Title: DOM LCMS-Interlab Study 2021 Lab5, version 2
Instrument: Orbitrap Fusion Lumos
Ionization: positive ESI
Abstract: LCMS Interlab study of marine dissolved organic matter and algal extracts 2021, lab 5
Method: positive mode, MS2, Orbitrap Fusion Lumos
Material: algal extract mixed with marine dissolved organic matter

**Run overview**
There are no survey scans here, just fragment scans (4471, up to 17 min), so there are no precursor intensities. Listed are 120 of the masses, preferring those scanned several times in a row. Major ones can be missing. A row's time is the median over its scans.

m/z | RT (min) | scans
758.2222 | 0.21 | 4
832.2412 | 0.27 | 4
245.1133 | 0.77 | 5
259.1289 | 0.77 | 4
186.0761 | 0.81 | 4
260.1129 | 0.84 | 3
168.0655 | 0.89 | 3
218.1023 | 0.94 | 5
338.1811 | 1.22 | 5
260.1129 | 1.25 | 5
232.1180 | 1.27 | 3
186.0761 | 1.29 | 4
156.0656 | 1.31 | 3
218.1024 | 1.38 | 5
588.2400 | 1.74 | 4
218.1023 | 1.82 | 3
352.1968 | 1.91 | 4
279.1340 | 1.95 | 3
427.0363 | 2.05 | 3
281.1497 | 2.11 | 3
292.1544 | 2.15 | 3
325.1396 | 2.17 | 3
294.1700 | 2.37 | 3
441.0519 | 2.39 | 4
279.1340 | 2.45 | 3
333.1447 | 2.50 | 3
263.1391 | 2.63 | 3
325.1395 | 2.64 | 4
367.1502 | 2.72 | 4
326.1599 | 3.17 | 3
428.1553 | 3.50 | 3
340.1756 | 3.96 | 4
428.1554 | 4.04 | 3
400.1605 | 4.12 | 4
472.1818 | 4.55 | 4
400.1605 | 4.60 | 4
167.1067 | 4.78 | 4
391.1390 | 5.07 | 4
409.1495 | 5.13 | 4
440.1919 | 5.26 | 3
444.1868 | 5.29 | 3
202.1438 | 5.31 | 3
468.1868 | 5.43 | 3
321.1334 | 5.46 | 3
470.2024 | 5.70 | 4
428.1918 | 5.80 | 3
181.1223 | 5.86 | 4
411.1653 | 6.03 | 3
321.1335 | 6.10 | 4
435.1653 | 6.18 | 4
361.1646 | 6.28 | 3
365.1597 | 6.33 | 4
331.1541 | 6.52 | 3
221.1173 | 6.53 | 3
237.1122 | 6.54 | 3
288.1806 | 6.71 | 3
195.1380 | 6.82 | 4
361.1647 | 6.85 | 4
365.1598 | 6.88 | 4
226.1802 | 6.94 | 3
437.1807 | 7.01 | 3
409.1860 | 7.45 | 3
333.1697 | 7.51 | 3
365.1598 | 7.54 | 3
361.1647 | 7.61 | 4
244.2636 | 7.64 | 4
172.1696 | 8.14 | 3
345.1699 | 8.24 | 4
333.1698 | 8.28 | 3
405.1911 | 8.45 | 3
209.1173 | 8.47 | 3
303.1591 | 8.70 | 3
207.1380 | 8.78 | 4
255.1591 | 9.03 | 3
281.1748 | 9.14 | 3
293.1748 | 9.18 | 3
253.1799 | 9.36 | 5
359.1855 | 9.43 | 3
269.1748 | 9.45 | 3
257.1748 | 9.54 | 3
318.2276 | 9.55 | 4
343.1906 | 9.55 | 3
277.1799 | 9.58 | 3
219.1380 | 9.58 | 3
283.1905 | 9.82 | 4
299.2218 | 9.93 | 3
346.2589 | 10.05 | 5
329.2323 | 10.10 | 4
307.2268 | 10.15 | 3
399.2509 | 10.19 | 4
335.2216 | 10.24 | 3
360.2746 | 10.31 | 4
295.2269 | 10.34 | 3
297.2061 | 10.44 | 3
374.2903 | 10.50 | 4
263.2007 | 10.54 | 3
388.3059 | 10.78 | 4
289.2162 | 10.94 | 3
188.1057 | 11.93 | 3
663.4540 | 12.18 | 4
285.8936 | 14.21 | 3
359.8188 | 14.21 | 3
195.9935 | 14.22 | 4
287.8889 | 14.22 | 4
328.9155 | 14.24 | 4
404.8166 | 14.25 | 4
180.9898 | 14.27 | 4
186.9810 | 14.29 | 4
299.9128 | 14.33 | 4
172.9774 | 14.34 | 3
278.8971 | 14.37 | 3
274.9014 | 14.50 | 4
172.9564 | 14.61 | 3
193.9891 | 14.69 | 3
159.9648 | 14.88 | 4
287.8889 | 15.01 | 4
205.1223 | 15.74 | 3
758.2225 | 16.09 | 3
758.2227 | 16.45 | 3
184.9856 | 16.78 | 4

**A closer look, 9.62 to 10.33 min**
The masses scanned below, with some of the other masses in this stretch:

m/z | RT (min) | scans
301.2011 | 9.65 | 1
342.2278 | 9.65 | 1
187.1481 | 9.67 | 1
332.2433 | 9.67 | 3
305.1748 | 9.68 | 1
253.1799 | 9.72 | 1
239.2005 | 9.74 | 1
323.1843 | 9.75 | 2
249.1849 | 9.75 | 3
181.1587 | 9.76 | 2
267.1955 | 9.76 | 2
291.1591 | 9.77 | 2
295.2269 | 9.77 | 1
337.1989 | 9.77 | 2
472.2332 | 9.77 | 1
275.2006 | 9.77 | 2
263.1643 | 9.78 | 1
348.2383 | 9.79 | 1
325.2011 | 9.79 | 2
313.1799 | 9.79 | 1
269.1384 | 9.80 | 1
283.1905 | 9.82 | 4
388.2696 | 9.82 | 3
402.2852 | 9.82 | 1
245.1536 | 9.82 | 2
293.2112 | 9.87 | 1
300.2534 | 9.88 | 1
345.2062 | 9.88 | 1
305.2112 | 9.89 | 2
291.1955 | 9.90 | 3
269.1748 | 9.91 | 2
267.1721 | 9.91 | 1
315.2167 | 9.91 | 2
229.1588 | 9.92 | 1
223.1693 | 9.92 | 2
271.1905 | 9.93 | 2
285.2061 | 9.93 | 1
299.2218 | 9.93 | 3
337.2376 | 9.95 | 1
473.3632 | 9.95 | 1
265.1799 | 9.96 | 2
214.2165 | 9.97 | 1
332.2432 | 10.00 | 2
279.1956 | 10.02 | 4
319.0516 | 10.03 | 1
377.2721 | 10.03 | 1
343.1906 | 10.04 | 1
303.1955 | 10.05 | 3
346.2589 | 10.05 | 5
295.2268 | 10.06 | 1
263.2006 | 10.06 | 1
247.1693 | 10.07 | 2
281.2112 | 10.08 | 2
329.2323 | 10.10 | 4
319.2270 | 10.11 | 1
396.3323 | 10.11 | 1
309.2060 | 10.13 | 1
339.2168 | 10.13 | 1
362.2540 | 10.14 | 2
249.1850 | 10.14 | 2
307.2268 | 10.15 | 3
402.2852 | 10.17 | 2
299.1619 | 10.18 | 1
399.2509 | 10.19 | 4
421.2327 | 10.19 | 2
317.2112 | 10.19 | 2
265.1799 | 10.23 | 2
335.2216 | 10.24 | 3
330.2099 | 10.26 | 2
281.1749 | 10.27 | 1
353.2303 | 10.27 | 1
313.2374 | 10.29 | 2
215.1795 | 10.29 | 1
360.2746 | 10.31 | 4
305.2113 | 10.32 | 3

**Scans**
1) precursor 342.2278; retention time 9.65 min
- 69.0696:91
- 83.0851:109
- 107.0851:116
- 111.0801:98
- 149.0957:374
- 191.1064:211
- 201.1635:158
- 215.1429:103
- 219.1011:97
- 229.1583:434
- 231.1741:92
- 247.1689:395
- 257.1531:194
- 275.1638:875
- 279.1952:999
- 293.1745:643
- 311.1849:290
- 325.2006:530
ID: Likely formula C18H28O5 ([M+NH4]+, ion C18H32NO5+). Estimated probability 0.98.
Peaks: 69.0696 C5H9+; 83.0851 C6H11+; 107.0851 C8H11+; 111.0801 C7H11O+; 149.0957 C10H13O+; 201.1635 C15H21+; 215.1429 C15H19O+; 229.1583 C16H21O+; 231.1741 C16H23O+; 247.1689 C16H23O2+; 257.1531 C17H21O2+; 275.1638 C17H23O3+; 279.1952 C17H27O3+ (CH5NO2 lost); 293.1745 C17H25O4+; 311.1849 C17H27O5+ (CH5N lost); 325.2006 C18H29O5+ (NH3 lost)

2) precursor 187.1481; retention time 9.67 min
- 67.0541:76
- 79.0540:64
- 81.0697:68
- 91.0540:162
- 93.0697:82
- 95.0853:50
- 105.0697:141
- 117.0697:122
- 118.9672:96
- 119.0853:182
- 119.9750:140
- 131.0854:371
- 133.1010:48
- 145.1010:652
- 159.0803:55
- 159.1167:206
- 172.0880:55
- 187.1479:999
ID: Ion formula C14H19+; adduct and structure open. Estimated probability 1.00.
Peaks: 67.0541 C5H7+; 79.0540 C6H7+; 81.0697 C6H9+; 91.0540 C7H7+ (C7H12 lost); 93.0697 C7H9+ (C7H10 lost); 95.0853 C7H11+ (C7H8 lost); 105.0697 C8H9+ (C6H10 lost); 117.0697 C9H9+ (C5H10 lost); 119.0853 C9H11+ (C5H8 lost); 131.0854 C10H11+ (C4H8 lost); 133.1010 C10H13+ (C4H6 lost); 145.1010 C11H13+ (C3H6 lost); 159.1167 C12H15+ (C2H4 lost); 187.1479 precursor

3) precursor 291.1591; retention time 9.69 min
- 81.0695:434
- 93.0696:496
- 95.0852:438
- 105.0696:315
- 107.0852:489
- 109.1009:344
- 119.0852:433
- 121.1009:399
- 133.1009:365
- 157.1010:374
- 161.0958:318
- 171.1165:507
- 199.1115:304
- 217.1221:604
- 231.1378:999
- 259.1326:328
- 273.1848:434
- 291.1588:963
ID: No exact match. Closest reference: parthenolide, C=C1C(=O)OC2C1CCC(C)=CCCC1(C)OC21 ([M+H]+ 249.1485), shifted by +42.0106 (+C2H2O). Likely C17H22O4, observed as [M+H]+. The link is tentative.
Peaks: 81.0695 C6H9+; 93.0696 C7H9+; 95.0852 C7H11+; 105.0696 C8H9+; 107.0852 C8H11+; 109.1009 C8H13+; 119.0852 C9H11+; 121.1009 C9H13+; 133.1009 C10H13+; 157.1010 C12H13+; 161.0958 C11H13O+; 171.1165 C13H15+; 199.1115 C14H15O+ (C3H8O3 lost); 217.1221 C14H17O2+ (C3H6O2 lost); 231.1378 C15H19O2+ (C2H4O2 lost); 291.1588 precursor

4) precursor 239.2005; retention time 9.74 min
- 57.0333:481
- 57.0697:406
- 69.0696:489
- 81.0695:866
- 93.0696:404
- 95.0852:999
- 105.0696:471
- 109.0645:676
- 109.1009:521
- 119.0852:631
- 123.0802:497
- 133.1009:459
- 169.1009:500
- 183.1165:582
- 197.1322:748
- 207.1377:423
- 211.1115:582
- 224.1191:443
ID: Likely formula C15H26O2 ([M+H]+, ion C15H27O2+). Estimated probability 0.78.
Peaks: 57.0333 C3H5O+; 57.0697 C4H9+; 69.0696 C5H9+; 81.0695 C6H9+; 93.0696 C7H9+; 95.0852 C7H11+; 105.0696 C8H9+; 109.0645 C7H9O+; 109.1009 C8H13+; 119.0852 C9H11+; 123.0802 C8H11O+

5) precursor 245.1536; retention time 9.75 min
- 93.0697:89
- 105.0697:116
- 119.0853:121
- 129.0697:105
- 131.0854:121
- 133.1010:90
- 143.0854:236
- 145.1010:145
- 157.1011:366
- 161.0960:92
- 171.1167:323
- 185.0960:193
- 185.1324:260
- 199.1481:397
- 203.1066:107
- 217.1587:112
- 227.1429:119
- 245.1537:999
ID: Ion formula C16H21O2+; adduct and structure open. Estimated probability 1.00.
Peaks: 93.0697 C7H9+; 105.0697 C8H9+; 119.0853 C9H11+; 129.0697 C10H9+; 131.0854 C10H11+; 133.1010 C10H13+; 143.0854 C11H11+; 145.1010 C11H13+; 157.1011 C12H13+ (C4H8O2 lost); 161.0960 C11H13O+ (C5H8O lost); 171.1167 C13H15+ (C3H6O2 lost); 185.0960 C13H13O+ (C3H8O lost); 185.1324 C14H17+ (C2H4O2 lost); 199.1481 C15H19+ (CH2O2 lost); 203.1066 C13H15O2+ (C3H6 lost); 217.1587 C15H21O+ (CO lost); 227.1429 C16H19O+ (H2O lost); 245.1537 precursor

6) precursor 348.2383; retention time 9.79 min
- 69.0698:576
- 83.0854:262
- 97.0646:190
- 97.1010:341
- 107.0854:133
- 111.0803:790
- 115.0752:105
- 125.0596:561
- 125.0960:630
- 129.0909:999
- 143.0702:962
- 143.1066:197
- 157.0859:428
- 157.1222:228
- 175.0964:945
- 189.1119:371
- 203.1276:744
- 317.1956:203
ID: Likely formula C17H30O6 ([M+NH4]+, ion C17H34NO6+). Estimated probability 0.74.
Peaks: 69.0698 C5H9+; 83.0854 C6H11+; 97.0646 C6H9O+; 97.1010 C7H13+; 107.0854 C8H11+; 111.0803 C7H11O+; 115.0752 C6H11O2+; 125.0596 C7H9O2+; 125.0960 C8H13O+; 129.0909 C7H13O2+; 143.0702 C7H11O3+; 143.1066 C8H15O2+; 157.0859 C8H13O3+; 157.1222 C9H17O2+; 175.0964 C8H15O4+; 189.1119 C9H17O4+; 203.1276 C10H19O4+; 317.1956 C16H29O6+ (CH5N lost)

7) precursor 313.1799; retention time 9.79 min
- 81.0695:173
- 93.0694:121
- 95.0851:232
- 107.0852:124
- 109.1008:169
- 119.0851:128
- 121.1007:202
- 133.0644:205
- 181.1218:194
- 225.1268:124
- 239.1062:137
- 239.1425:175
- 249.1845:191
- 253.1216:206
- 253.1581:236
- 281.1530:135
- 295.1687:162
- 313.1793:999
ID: Ion formula C20H25O3+; adduct and structure open. Estimated probability 1.00.
Peaks: 81.0695 C6H9+; 93.0694 C7H9+; 95.0851 C7H11+; 107.0852 C8H11+; 109.1008 C8H13+; 119.0851 C9H11+; 121.1007 C9H13+; 133.0644 C9H9O+; 181.1218 C11H17O2+; 225.1268 C16H17O+ (C4H8O2 lost); 239.1062 C16H15O2+ (C4H10O lost); 239.1425 C17H19O+ (C3H6O2 lost); 253.1216 C17H17O2+ (C3H8O lost); 253.1581 C18H21O+ (C2H4O2 lost); 281.1530 C19H21O2+ (CH4O lost); 295.1687 C20H23O2+ (H2O lost); 313.1793 precursor

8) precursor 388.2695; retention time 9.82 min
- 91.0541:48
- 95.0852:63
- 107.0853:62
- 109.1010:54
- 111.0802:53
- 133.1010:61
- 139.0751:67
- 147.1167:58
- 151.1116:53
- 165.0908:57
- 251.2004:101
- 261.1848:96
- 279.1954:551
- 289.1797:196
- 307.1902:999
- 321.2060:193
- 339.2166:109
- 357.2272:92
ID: Likely formula C20H34O6 ([M+NH4]+, ion C20H38NO6+). Estimated probability 0.93.
Peaks: 91.0541 C7H7+; 95.0852 C7H11+; 107.0853 C8H11+; 109.1010 C8H13+; 111.0802 C7H11O+; 133.1010 C10H13+; 139.0751 C8H11O2+; 147.1167 C11H15+; 151.1116 C10H15O+; 165.0908 C10H13O2+; 251.2004 C16H27O2+; 261.1848 C17H25O2+; 279.1954 C17H27O3+; 289.1797 C18H25O3+; 307.1902 C18H27O4+; 321.2060 C19H29O4+; 339.2166 C19H31O5+; 357.2272 C19H33O6+ (CH5N lost)

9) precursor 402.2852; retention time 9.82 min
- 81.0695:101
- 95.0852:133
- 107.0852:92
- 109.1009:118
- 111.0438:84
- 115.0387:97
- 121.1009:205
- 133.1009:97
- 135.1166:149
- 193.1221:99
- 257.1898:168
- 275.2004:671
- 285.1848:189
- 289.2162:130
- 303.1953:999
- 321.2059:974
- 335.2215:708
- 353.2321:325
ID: Likely formula C21H36O6 ([M+NH4]+, ion C21H40NO6+). Estimated probability 0.99.
Peaks: 81.0695 C6H9+; 95.0852 C7H11+; 107.0852 C8H11+; 109.1009 C8H13+; 111.0438 C6H7O2+; 115.0387 C5H7O3+; 121.1009 C9H13+; 133.1009 C10H13+; 135.1166 C10H15+; 193.1221 C12H17O2+; 257.1898 C18H25O+; 275.2004 C18H27O2+; 285.1848 C19H25O2+; 289.2162 C19H29O2+; 303.1953 C19H27O3+; 321.2059 C19H29O4+; 335.2215 C20H31O4+; 353.2321 C20H33O5+

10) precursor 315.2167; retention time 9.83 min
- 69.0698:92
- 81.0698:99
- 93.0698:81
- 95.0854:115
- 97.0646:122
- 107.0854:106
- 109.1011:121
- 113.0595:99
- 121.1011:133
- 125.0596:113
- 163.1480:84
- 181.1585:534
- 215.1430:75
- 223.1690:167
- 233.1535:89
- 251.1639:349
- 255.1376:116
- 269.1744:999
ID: Likely formula C17H30O5 ([M+H]+, ion C17H31O5+). Estimated probability 0.93.
Peaks: 69.0698 C5H9+; 81.0698 C6H9+; 93.0698 C7H9+; 95.0854 C7H11+; 97.0646 C6H9O+; 107.0854 C8H11+; 109.1011 C8H13+; 113.0595 C6H9O2+; 121.1011 C9H13+; 125.0596 C7H9O2+; 163.1480 C12H19+; 181.1585 C12H21O+; 215.1430 C15H19O+; 223.1690 C14H23O2+ (C3H8O3 lost); 233.1535 C15H21O2+; 251.1639 C15H23O3+; 269.1744 C15H25O4+ (C2H6O lost)

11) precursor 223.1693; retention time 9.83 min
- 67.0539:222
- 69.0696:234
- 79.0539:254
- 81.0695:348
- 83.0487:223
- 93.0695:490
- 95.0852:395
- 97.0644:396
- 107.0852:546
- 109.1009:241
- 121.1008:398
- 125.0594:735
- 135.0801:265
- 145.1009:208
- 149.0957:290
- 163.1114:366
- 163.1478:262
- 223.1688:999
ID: Ion formula C14H23O2+; adduct and structure open. Estimated probability 1.00.
Peaks: 67.0539 C5H7+; 69.0696 C5H9+; 79.0539 C6H7+; 81.0695 C6H9+; 83.0487 C5H7O+; 93.0695 C7H9+; 95.0852 C7H11+; 97.0644 C6H9O+; 107.0852 C8H11+; 109.1009 C8H13+; 121.1008 C9H13+; 125.0594 C7H9O2+ (C7H14 lost); 135.0801 C9H11O+ (C5H12O lost); 145.1009 C11H13+; 149.0957 C10H13O+ (C4H10O lost); 163.1114 C11H15O+ (C3H8O lost); 163.1478 C12H19+ (C2H4O2 lost); 223.1688 precursor

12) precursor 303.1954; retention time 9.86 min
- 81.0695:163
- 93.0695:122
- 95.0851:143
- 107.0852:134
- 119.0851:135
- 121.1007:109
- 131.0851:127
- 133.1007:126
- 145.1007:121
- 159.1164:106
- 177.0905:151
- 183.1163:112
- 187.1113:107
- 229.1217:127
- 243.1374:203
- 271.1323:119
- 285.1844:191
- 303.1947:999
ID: Level 3: related to the [M+H-H2O]+ ion of 7-hydroxy-10-(hydroxymethyl)-4,8,11,15-tetramethylbicyclo[11.2.0]pentadeca-4,8,14-trien-6-one, CC1=CC(=O)C(O)C(C)=CC(CO)C(C)CC2C=C(C)C2CC1, with +O -CH2 (+1.9793 Da). Ion formula C19H27O3+. Treat the relationship as a lead only.
Peaks: 81.0695 C6H9+; 93.0695 C7H9+; 95.0851 C7H11+; 107.0852 C8H11+; 119.0851 C9H11+; 121.1007 C9H13+; 131.0851 C10H11+; 133.1007 C10H13+; 145.1007 C11H13+; 159.1164 C12H15+; 177.0905 C11H13O2+; 187.1113 C13H15O+; 229.1217 C15H17O2+ (C4H10O lost); 243.1374 C16H19O2+ (C3H8O lost); 285.1844 C19H25O2+ (H2O lost); 303.1947 precursor

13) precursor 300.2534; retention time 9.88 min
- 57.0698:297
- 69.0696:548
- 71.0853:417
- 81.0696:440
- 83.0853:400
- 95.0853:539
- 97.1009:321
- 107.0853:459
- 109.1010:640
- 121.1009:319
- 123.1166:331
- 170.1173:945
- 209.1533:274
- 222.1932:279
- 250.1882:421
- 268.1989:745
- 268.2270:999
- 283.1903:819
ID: Ion formula C17H34NO3+; adduct and structure open. Estimated probability 0.98.
Peaks: 57.0698 C4H9+; 69.0696 C5H9+; 71.0853 C5H11+; 81.0696 C6H9+; 83.0853 C6H11+; 95.0853 C7H11+; 97.1009 C7H13+; 107.0853 C8H11+; 109.1010 C8H13+; 121.1009 C9H13+; 123.1166 C9H15+; 170.1173 C9H16NO2+; 268.2270 C16H30NO2+ (CH4O lost)

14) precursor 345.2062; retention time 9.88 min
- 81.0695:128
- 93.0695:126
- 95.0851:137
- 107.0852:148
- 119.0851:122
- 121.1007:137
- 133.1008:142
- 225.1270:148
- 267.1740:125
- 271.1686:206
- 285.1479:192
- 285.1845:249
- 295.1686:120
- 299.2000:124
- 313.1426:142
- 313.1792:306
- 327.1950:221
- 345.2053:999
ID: Ion formula C21H29O4+; adduct and structure open. Estimated probability 1.00.
Peaks: 81.0695 C6H9+; 93.0695 C7H9+; 95.0851 C7H11+; 107.0852 C8H11+; 119.0851 C9H11+; 121.1007 C9H13+; 133.1008 C10H13+; 225.1270 C16H17O+; 267.1740 C19H23O+ (C2H6O3 lost); 271.1686 C18H23O2+ (C3H6O2 lost); 285.1479 C18H21O3+ (C3H8O lost); 285.1845 C19H25O2+ (C2H4O2 lost); 295.1686 C20H23O2+; 299.2000 C20H27O2+ (CH2O2 lost); 313.1792 C20H25O3+ (CH4O lost); 327.1950 C21H27O3+ (H2O lost); 345.2053 precursor

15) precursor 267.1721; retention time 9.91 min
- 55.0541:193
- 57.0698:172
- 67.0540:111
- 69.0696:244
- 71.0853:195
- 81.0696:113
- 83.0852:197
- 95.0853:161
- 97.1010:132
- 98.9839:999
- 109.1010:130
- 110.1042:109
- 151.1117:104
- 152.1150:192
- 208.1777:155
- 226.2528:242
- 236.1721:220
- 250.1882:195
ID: Best ion formula, uncertain: C12H28O4P+. Estimated probability 0.85.
Peaks: 55.0541 C4H7+; 57.0698 C4H9+; 67.0540 C5H7+; 69.0696 C5H9+; 71.0853 C5H11+; 81.0696 C6H9+; 83.0852 C6H11+; 95.0853 C7H11+; 97.1010 C7H13+; 98.9839 H4O4P+; 109.1010 C8H13+; 151.1117 C10H15O+
Chance of each structure for C12H27O4P [M+H]+: 0.09 Dodecyl dihydrogen phosphate, CCCCCCCCCCCCOP(=O)(O)O; 0.08 Tributyl phosphate, CCCCOP(=O)(OCCCC)OCCCC; 0.03 dodecan-6-yl dihydrogen phosphate, CCCCCCC(CCCCC)OP(=O)(O)O; 0.80 none of these

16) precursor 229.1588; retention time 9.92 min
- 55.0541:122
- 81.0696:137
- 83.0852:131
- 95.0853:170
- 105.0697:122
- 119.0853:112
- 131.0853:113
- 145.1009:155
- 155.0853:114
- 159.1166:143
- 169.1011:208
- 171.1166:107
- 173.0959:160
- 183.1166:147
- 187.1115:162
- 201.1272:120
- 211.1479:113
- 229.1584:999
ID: Ion formula C16H21O+; adduct and structure open. Estimated probability 1.00.
Peaks: 55.0541 C4H7+; 81.0696 C6H9+; 83.0852 C6H11+; 95.0853 C7H11+; 105.0697 C8H9+; 119.0853 C9H11+; 131.0853 C10H11+ (C6H10O lost); 145.1009 C11H13+ (C5H8O lost); 155.0853 C12H11+ (C4H10O lost); 159.1166 C12H15+ (C4H6O lost); 169.1011 C13H13+ (C3H8O lost); 171.1166 C13H15+ (C3H6O lost); 173.0959 C12H13O+ (C4H8 lost); 183.1166 C14H15+ (C2H6O lost); 187.1115 C13H15O+ (C3H6 lost); 201.1272 C14H17O+ (C2H4 lost); 211.1479 C16H19+ (H2O lost); 229.1584 precursor

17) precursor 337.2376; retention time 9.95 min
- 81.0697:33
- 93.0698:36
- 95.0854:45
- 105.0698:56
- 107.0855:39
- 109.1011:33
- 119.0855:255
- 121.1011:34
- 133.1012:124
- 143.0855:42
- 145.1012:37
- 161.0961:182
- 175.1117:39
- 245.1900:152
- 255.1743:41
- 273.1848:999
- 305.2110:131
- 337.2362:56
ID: Ion formula C20H33O4+; adduct and structure open. Estimated probability 1.00.
Peaks: 95.0854 C7H11+; 105.0698 C8H9+; 119.0855 C9H11+; 133.1012 C10H13+; 143.0855 C11H11+; 161.0961 C11H13O+; 245.1900 C17H25O+ (C3H8O3 lost); 255.1743 C18H23O+; 273.1848 C18H25O2+; 305.2110 C19H29O3+ (CH4O lost); 337.2362 precursor

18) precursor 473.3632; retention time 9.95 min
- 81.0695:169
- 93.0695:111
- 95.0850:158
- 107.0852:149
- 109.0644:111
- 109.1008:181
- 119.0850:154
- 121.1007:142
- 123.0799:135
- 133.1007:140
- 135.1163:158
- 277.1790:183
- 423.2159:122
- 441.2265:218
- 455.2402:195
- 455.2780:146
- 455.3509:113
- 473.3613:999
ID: Ion formula C30H49O4+; adduct and structure open. A better scan would help confirm this. Estimated probability 0.95.
Peaks: 81.0695 C6H9+; 93.0695 C7H9+; 95.0850 C7H11+; 107.0852 C8H11+; 109.0644 C7H9O+; 109.1008 C8H13+; 119.0850 C9H11+; 121.1007 C9H13+; 123.0799 C8H11O+; 133.1007 C10H13+; 135.1163 C10H15+; 277.1790 C17H25O3+; 455.3509 C30H47O3+ (H2O lost); 473.3613 precursor

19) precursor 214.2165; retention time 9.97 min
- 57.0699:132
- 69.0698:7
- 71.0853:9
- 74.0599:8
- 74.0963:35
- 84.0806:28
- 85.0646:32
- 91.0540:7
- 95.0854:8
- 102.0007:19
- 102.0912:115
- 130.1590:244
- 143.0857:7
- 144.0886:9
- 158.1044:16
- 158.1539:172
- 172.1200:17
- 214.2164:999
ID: Likely formula C13H27NO ([M+H]+, ion C13H28NO+). Estimated probability 0.99.
Peaks: 57.0699 C4H9+; 74.0963 C4H12N+; 84.0806 C5H10N+; 85.0646 C5H9O+; 102.0912 C5H12NO+; 130.1590 C8H20N+ (C5H8O lost); 158.1539 C9H20NO+ (C4H8 lost); 214.2164 precursor
Chance of each structure for C13H27NO [M+H]+: 0.17 N,N-dibutylpentanamide, CCCCC(=O)N(CCCC)CCCC; 0.83 none of these

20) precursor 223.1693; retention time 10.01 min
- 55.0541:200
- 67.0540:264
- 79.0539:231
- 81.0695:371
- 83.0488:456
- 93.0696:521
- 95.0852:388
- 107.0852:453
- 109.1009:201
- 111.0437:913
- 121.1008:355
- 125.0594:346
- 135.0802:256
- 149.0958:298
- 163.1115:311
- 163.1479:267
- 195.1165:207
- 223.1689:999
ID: Ion formula C14H23O2+; adduct and structure open. Estimated probability 1.00.
Peaks: 55.0541 C4H7+; 67.0540 C5H7+; 79.0539 C6H7+; 81.0695 C6H9+; 83.0488 C5H7O+; 93.0696 C7H9+; 95.0852 C7H11+; 107.0852 C8H11+; 109.1009 C8H13+; 111.0437 C6H7O2+; 121.1008 C9H13+; 125.0594 C7H9O2+ (C7H14 lost); 135.0802 C9H11O+ (C5H12O lost); 149.0958 C10H13O+ (C4H10O lost); 163.1115 C11H15O+ (C3H8O lost); 163.1479 C12H19+ (C2H4O2 lost); 223.1689 precursor

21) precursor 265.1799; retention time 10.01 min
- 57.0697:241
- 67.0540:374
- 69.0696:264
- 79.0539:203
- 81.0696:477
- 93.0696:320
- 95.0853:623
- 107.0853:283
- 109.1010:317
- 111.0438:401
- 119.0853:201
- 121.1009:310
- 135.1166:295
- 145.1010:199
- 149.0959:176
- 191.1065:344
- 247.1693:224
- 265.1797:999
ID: Ion formula C16H25O3+; adduct and structure open. Estimated probability 1.00.
Peaks: 57.0697 C4H9+; 67.0540 C5H7+; 69.0696 C5H9+; 79.0539 C6H7+; 81.0696 C6H9+; 93.0696 C7H9+; 95.0853 C7H11+; 107.0853 C8H11+; 109.1010 C8H13+; 111.0438 C6H7O2+; 119.0853 C9H11+; 121.1009 C9H13+; 135.1166 C10H15+; 145.1010 C11H13+; 149.0959 C10H13O+; 191.1065 C12H15O2+ (C4H10O lost); 247.1693 C16H23O2+ (H2O lost); 265.1797 precursor

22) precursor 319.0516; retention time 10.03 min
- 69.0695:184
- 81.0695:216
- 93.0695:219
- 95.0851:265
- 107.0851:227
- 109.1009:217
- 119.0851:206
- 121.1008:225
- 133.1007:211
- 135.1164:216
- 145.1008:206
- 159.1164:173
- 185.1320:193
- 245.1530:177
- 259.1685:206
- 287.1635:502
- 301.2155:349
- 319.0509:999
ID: Fragments with one fitting formula: 109.1009 C8H13+, 107.0851 C8H11+, 95.0851 C7H11+, 93.0695 C7H9+, 81.0695 C6H9+, 69.0695 C5H9+. Formula: undetermined. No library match.

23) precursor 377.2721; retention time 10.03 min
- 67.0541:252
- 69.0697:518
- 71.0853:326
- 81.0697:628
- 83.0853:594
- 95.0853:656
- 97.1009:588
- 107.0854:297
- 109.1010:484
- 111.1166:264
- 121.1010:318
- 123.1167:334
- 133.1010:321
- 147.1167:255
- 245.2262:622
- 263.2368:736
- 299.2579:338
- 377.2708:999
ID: C20H41O4S+ fits the precursor's mass; [M+H]+ of C20H40O4S. Structure not assigned.
Peaks: 67.0541 C5H7+; 69.0697 C5H9+; 71.0853 C5H11+; 81.0697 C6H9+; 83.0853 C6H11+; 95.0853 C7H11+; 97.1009 C7H13+; 107.0854 C8H11+; 109.1010 C8H13+; 111.1166 C8H15+; 121.1010 C9H13+; 123.1167 C9H15+; 133.1010 C10H13+; 147.1167 C11H15+; 245.2262 C18H29+; 263.2368 C18H31O+; 299.2579 C18H35O3+ (C2H6OS lost); 377.2708 precursor

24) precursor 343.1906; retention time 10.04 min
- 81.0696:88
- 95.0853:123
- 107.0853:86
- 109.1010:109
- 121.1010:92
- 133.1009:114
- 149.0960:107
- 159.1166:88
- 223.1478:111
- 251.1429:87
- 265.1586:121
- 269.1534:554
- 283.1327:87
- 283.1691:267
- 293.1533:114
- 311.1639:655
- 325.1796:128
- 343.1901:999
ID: Ion formula C21H27O4+; adduct and structure open. Estimated probability 1.00.
Peaks: 81.0696 C6H9+; 95.0853 C7H11+; 107.0853 C8H11+; 109.1010 C8H13+; 121.1010 C9H13+; 133.1009 C10H13+; 149.0960 C10H13O+; 159.1166 C12H15+; 223.1478 C17H19+; 251.1429 C18H19O+ (C3H8O3 lost); 265.1586 C19H21O+ (C2H6O3 lost); 269.1534 C18H21O2+ (C3H6O2 lost); 283.1327 C18H19O3+ (C3H8O lost); 283.1691 C19H23O2+ (C2H4O2 lost); 293.1533 C20H21O2+; 311.1639 C20H23O3+ (CH4O lost); 325.1796 C21H25O3+ (H2O lost); 343.1901 precursor

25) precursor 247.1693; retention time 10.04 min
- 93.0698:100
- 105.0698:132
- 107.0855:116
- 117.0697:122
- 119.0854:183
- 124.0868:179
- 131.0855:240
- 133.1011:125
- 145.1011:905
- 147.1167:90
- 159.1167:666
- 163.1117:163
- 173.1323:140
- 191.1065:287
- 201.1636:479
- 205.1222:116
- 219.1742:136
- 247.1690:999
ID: Ion formula C16H23O2+; adduct and structure open. Estimated probability 1.00.
Peaks: 93.0698 C7H9+; 105.0698 C8H9+; 107.0855 C8H11+; 117.0697 C9H9+; 119.0854 C9H11+; 131.0855 C10H11+; 133.1011 C10H13+; 145.1011 C11H13+; 147.1167 C11H15+; 159.1167 C12H15+ (C4H8O2 lost); 163.1117 C11H15O+ (C5H8O lost); 173.1323 C13H17+ (C3H6O2 lost); 191.1065 C12H15O2+ (C4H8 lost); 201.1636 C15H21+ (CH2O2 lost); 205.1222 C13H17O2+ (C3H6 lost); 219.1742 C15H23O+ (CO lost); 247.1690 precursor

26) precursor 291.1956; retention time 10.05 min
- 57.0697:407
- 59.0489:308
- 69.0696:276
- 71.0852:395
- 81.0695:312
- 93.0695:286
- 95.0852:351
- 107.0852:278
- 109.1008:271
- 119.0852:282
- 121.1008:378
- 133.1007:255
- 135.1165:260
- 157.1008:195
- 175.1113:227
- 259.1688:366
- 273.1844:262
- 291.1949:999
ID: Ion formula C18H27O3+; adduct and structure open. Estimated probability 1.00.
Peaks: 57.0697 C4H9+; 59.0489 C3H7O+; 69.0696 C5H9+; 71.0852 C5H11+; 81.0695 C6H9+; 93.0695 C7H9+; 95.0852 C7H11+; 107.0852 C8H11+; 109.1008 C8H13+; 119.0852 C9H11+; 121.1008 C9H13+; 133.1007 C10H13+; 135.1165 C10H15+; 157.1008 C12H13+; 175.1113 C12H15O+; 259.1688 C17H23O2+ (CH4O lost); 273.1844 C18H25O2+ (H2O lost); 291.1949 precursor

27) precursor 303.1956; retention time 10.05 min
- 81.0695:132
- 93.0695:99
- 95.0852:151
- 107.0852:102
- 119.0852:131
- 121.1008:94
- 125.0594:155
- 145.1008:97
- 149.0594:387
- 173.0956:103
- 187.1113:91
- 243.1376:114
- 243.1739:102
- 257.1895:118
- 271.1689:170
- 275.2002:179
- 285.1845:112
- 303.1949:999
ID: Ion formula C19H27O3+; adduct and structure open. Estimated probability 1.00.
Peaks: 81.0695 C6H9+; 93.0695 C7H9+; 95.0852 C7H11+; 107.0852 C8H11+; 119.0852 C9H11+; 121.1008 C9H13+; 125.0594 C7H9O2+; 145.1008 C11H13+; 149.0594 C9H9O2+; 173.0956 C12H13O+; 187.1113 C13H15O+; 243.1376 C16H19O2+ (C3H8O lost); 243.1739 C17H23O+ (C2H4O2 lost); 257.1895 C18H25O+ (CH2O2 lost); 271.1689 C18H23O2+ (CH4O lost); 275.2002 C18H27O2+ (CO lost); 285.1845 C19H25O2+ (H2O lost); 303.1949 precursor

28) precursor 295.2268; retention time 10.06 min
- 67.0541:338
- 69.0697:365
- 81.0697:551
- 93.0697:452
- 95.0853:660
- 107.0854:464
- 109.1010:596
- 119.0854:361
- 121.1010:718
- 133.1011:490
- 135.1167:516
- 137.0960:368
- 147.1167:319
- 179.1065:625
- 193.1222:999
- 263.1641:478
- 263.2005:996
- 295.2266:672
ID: Ion formula C18H31O3+; adduct and structure open. Estimated probability 1.00.
Peaks: 67.0541 C5H7+; 69.0697 C5H9+; 81.0697 C6H9+; 93.0697 C7H9+; 95.0853 C7H11+; 107.0854 C8H11+; 109.1010 C8H13+; 119.0854 C9H11+; 121.1010 C9H13+; 133.1011 C10H13+; 135.1167 C10H15+; 137.0960 C9H13O+; 147.1167 C11H15+; 179.1065 C11H15O2+; 193.1222 C12H17O2+; 263.2005 C17H27O2+ (CH4O lost); 295.2266 precursor

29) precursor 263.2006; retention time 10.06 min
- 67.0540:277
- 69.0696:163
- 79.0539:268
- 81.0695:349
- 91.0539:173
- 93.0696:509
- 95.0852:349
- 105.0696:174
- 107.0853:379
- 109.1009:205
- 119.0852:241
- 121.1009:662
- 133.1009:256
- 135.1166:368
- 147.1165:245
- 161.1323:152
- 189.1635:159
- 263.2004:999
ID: Ion formula C17H27O2+; adduct and structure open. Estimated probability 1.00.
Peaks: 67.0540 C5H7+; 69.0696 C5H9+; 79.0539 C6H7+; 81.0695 C6H9+; 91.0539 C7H7+; 93.0696 C7H9+; 95.0852 C7H11+; 105.0696 C8H9+; 107.0853 C8H11+; 109.1009 C8H13+; 119.0852 C9H11+; 121.1009 C9H13+; 133.1009 C10H13+; 135.1166 C10H15+; 147.1165 C11H15+; 161.1323 C12H17+; 189.1635 C14H21+ (C3H6O2 lost); 263.2004 precursor

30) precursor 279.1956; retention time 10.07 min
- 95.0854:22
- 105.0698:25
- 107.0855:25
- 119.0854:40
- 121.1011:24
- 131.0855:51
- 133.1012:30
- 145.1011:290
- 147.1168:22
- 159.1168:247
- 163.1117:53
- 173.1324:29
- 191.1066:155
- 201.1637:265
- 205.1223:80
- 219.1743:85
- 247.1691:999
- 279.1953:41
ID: Ion formula C17H27O3+; adduct and structure open. Estimated probability 1.00.
Peaks: 119.0854 C9H11+; 131.0855 C10H11+; 145.1011 C11H13+; 159.1168 C12H15+; 163.1117 C11H15O+; 191.1066 C12H15O2+ (C5H12O lost); 201.1637 C15H21+ (C2H6O3 lost); 205.1223 C13H17O2+ (C4H10O lost); 219.1743 C15H23O+ (C2H4O2 lost); 247.1691 C16H23O2+ (CH4O lost); 279.1953 precursor

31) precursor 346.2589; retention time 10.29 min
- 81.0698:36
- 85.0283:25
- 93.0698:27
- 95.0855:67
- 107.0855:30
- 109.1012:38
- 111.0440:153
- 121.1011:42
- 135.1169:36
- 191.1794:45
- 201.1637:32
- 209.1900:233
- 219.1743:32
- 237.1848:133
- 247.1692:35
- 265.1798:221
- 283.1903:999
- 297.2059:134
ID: Likely formula C18H32O5 ([M+NH4]+, ion C18H36NO5+). Estimated probability 0.99.
Peaks: 95.0855 C7H11+; 111.0440 C6H7O2+; 121.1011 C9H13+; 209.1900 C14H25O+; 237.1848 C15H25O2+; 265.1798 C16H25O3+; 283.1903 C16H27O4+; 297.2059 C17H29O4+

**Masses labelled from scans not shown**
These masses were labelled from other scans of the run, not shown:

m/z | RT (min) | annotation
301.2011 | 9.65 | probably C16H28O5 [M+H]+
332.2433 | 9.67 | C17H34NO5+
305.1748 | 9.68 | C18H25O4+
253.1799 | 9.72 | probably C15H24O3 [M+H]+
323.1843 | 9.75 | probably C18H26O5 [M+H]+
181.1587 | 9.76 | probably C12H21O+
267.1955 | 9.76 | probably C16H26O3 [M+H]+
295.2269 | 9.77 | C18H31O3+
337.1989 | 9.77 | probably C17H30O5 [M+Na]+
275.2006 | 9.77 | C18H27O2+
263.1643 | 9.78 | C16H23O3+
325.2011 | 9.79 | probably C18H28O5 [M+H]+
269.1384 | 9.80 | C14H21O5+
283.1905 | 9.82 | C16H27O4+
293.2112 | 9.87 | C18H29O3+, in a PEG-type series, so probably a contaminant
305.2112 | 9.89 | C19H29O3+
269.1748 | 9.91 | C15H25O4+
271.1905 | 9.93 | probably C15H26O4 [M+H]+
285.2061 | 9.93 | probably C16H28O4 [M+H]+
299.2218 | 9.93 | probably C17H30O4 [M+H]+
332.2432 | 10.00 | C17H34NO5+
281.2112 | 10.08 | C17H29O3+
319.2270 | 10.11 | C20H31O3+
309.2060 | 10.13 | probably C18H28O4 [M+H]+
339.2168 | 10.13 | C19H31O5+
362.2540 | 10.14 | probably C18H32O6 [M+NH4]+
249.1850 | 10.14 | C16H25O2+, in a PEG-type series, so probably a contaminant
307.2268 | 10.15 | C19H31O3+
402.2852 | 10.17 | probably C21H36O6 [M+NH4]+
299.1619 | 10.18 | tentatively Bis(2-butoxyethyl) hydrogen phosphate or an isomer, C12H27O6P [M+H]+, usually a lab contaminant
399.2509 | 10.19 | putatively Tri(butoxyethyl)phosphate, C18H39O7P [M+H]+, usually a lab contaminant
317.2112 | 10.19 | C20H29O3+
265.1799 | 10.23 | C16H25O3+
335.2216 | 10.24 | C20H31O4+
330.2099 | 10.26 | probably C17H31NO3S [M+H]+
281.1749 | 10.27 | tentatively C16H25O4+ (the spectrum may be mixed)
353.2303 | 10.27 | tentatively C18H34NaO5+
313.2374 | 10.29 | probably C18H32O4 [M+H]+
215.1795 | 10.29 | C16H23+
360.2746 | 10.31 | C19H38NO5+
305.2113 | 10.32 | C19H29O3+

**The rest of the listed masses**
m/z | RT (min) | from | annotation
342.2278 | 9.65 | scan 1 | probably C18H28O5 [M+NH4]+
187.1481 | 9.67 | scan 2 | C14H19+
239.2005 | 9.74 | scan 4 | probably C15H26O2 [M+H]+
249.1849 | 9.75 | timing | probably [M+H-H2O]+ of the molecule that gives 267.1955 (C16H26O3)
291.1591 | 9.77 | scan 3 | probably C17H22O4 [M+H]+
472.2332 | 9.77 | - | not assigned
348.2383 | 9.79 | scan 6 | probably C17H30O6 [M+NH4]+
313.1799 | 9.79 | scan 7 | C20H25O3+
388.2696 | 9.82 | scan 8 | probably C20H34O6 [M+NH4]+
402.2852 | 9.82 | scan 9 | probably C21H36O6 [M+NH4]+
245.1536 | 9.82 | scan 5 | C16H21O2+
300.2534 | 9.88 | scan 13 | C17H34NO3+
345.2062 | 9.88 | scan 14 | C21H29O4+
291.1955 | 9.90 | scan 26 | C18H27O3+
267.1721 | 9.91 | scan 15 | tentatively C12H28O4P+
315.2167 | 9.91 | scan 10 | probably C17H30O5 [M+H]+
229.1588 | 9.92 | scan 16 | C16H21O+
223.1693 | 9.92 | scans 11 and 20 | C14H23O2+
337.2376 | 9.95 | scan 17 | C20H33O4+
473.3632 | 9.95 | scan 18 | probably C30H49O4+
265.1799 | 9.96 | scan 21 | C16H25O3+
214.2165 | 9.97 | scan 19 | probably C13H27NO [M+H]+
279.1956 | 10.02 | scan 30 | C17H27O3+
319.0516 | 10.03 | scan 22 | not assigned
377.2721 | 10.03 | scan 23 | probably C20H40O4S [M+H]+
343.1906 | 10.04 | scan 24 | C21H27O4+
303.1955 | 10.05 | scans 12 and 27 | C19H27O3+
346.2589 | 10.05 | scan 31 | probably C18H32O5 [M+NH4]+
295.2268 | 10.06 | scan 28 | C18H31O3+
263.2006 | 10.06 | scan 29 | C17H27O2+
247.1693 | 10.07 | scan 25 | C16H23O2+
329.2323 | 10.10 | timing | probably [M+H]+ of the molecule that gives 346.2589 (C18H32O5)
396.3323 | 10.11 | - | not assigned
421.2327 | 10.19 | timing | probably [M+Na]+ of the molecule that gives 399.2509 (putatively Tri(butoxyethyl)phosphate), usually a lab contaminant

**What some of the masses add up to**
- At 9.76 min, 2 masses probably come from one molecule, C16H26O3: 267.1955 [M+H]+ and 249.1849 [M+H-H2O]+.
- At 10.05 min, 2 masses probably come from one molecule, C18H32O5: 346.2589 [M+NH4]+ and 329.2323 [M+H]+.
- At 10.19 min, 2 masses probably come from one molecule, putatively Tri(butoxyethyl)phosphate (C18H39O7P), usually a lab contaminant: 399.2509 [M+H]+ and 421.2327 [M+Na]+.